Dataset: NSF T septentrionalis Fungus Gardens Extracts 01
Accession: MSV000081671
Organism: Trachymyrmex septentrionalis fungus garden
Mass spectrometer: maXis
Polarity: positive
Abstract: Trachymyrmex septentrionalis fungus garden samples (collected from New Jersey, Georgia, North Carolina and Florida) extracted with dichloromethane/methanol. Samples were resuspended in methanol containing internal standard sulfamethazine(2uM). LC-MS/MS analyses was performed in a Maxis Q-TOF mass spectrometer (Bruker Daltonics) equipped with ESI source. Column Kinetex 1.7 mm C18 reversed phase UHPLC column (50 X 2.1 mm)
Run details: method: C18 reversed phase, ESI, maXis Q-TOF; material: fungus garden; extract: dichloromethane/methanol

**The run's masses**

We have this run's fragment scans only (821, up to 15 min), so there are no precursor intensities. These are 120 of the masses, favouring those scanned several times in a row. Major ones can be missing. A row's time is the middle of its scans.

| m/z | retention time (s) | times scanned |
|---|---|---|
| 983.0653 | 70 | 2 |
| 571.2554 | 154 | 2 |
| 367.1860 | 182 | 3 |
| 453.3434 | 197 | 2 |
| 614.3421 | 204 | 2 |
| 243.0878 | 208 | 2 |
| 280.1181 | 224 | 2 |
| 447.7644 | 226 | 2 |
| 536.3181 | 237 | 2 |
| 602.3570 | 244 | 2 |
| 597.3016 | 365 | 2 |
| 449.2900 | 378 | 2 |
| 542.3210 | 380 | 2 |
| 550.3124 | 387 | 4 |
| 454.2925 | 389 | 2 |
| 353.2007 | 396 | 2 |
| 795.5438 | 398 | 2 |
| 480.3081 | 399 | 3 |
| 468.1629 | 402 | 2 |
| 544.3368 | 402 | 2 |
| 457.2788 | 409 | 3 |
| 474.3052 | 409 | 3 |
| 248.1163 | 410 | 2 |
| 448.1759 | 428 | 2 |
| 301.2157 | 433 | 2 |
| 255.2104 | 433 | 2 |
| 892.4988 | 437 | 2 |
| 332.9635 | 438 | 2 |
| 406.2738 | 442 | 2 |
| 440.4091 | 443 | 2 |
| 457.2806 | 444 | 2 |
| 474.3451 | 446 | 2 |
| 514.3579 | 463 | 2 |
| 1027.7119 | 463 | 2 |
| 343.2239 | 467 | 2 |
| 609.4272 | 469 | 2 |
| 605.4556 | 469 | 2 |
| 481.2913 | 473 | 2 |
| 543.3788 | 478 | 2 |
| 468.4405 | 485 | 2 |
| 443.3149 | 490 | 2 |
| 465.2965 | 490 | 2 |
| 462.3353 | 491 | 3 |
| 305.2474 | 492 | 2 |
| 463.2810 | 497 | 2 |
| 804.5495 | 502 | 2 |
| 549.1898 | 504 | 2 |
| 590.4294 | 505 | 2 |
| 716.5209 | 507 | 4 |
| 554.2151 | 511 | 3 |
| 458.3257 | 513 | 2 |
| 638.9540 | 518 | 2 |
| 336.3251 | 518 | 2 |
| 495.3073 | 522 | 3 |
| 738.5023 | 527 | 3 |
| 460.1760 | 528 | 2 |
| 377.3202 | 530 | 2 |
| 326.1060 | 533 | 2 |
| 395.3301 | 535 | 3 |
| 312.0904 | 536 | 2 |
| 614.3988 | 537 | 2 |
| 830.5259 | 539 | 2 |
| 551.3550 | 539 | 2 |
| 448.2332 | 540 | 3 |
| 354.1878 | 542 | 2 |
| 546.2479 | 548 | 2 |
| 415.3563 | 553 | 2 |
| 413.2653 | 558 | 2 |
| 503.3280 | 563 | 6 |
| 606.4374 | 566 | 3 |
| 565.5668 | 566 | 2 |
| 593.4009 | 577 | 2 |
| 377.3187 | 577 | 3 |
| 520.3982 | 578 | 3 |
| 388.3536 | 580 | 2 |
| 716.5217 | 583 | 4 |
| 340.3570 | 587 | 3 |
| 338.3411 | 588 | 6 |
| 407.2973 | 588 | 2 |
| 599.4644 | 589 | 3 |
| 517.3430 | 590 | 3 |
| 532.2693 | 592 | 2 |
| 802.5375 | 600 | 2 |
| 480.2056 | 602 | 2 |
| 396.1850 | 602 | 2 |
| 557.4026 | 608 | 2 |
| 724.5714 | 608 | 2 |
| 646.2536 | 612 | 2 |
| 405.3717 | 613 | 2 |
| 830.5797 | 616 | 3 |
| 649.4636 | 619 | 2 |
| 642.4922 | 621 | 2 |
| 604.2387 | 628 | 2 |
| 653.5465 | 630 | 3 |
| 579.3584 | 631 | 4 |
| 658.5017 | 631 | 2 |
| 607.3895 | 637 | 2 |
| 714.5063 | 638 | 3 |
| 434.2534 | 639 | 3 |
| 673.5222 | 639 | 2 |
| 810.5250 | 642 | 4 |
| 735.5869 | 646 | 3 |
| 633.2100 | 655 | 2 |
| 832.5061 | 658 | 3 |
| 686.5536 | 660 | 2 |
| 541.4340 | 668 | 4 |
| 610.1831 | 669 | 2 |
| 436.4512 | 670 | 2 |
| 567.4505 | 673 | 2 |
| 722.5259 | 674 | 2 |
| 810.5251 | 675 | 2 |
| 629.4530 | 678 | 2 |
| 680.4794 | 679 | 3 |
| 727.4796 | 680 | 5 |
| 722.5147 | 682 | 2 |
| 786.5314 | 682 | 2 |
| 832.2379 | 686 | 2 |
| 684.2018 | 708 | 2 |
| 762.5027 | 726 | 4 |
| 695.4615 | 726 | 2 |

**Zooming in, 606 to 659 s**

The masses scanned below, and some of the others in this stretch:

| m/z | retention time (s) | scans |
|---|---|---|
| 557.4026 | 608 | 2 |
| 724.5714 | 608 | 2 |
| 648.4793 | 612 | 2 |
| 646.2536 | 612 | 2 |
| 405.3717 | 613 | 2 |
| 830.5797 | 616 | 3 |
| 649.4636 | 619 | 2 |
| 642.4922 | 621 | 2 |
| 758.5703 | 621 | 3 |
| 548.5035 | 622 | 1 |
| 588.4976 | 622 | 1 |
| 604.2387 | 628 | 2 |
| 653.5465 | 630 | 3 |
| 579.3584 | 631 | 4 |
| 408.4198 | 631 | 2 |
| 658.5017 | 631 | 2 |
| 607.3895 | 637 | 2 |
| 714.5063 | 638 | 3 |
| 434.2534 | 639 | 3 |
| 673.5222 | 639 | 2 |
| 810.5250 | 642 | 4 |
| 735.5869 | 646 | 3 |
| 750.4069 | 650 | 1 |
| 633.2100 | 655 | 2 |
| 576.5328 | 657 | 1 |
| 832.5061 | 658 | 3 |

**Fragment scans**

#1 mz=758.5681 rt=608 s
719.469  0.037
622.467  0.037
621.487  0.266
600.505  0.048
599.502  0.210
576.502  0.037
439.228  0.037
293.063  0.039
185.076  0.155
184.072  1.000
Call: Level 3: PC 34:2 | C42H80NO8P | [M+H]+. Sum composition; the individual chains are not resolved.
Peak formulas, by exact mass:
599.502 = C39H67O4+

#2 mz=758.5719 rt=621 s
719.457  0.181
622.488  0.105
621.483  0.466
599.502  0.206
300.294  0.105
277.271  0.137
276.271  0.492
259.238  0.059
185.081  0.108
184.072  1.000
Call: PC 34:2, C42H80NO8P, [M+H]+; phosphatidylcholine by its class-specific fragments.
Peak formulas, by exact mass:
184.072 = C5H15NO4P+
185.081 = C9H13O4+
599.502 = C39H67O4+
621.483 = C34H70O7P+

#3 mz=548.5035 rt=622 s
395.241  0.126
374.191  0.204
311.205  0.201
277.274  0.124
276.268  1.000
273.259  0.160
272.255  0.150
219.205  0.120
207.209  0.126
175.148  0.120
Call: Likely formula C35H65NO3 ([M+H]+, ion C35H66NO3+).

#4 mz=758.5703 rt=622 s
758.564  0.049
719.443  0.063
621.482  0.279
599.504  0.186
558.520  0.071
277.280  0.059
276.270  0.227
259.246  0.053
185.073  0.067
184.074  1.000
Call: PC 34:2, C42H80NO8P, [M+H]+; phosphatidylcholine by its class-specific fragments. Only the total of carbons and double bonds is known.
Peak formulas, by exact mass:
599.504 = C39H67O4+
621.482 = C34H70O7P+
758.564 = precursor

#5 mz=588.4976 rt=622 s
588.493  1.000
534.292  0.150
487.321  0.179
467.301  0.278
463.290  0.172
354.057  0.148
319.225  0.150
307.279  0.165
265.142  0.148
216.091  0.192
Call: Best ion formula, uncertain: C35H67NNaO4+. Another ion of the same compound would help confirm this.

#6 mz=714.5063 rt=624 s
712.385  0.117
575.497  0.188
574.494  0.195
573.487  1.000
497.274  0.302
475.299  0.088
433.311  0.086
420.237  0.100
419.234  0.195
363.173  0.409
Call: [M+H]+ of PE 34:3, C39H72NO8P (rule-based lipid annotation).
Peak formulas, by exact mass:
573.487 = C37H65O4+
574.494 = C33H69NO4P+

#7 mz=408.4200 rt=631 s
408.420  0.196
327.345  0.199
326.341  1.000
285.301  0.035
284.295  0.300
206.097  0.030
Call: Likely formula C27H53NO ([M+H]+, ion C27H54NO+). Confidence 0.96.
Peak formulas, by exact mass:
284.295 = C18H38NO+
326.341 = C21H44NO+ (C6H10 lost)
408.420 = precursor

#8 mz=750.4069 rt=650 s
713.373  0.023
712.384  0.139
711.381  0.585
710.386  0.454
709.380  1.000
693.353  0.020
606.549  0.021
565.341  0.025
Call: Precursor ion composition C42H50F2N9O2+; no structure assigned.
Peak formulas, by exact mass:
709.380 = C40H47F2N8O2+ (C2H3N lost)

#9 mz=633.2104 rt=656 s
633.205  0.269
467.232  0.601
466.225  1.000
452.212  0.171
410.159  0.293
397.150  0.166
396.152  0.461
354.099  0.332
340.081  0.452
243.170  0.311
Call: Candidate ion formulas, none certain: C24H38N2NaO16+, score 0.45.

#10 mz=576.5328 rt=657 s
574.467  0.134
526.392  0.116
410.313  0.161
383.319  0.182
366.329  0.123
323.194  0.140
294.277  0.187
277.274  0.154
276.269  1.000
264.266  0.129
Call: Likely the lipid Cer 37:3;O2 (C37H69NO3, [M+H]+).

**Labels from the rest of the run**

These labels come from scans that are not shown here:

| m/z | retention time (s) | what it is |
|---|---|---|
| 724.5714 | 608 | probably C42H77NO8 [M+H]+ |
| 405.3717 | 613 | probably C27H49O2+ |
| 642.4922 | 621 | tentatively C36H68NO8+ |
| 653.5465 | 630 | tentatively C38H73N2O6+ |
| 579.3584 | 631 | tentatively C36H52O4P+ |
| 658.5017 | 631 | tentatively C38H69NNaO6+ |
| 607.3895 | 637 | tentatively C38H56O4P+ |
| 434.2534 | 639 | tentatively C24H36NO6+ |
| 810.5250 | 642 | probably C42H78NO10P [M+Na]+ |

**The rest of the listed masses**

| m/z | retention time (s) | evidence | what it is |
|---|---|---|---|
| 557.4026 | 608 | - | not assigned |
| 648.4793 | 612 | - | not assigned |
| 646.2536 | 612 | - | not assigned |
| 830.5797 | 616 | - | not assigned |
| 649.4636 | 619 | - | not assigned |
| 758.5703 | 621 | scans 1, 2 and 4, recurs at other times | PC 34:2, C42H80NO8P [M+H]+ (perhaps background, or a peak's tail) |
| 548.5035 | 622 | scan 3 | probably C35H65NO3 [M+H]+ |
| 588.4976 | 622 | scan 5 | tentatively C35H67NNaO4+ |
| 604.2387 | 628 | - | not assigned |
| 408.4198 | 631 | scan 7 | probably C27H53NO [M+H]+ |
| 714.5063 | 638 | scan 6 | PE 34:3, C39H72NO8P [M+H]+ |
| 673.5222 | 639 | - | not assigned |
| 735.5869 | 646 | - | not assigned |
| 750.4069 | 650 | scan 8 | C42H50F2N9O2+ |
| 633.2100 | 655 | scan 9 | not assigned |
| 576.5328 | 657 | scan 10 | likely Cer 37:3;O2, C37H69NO3 [M+H]+ |
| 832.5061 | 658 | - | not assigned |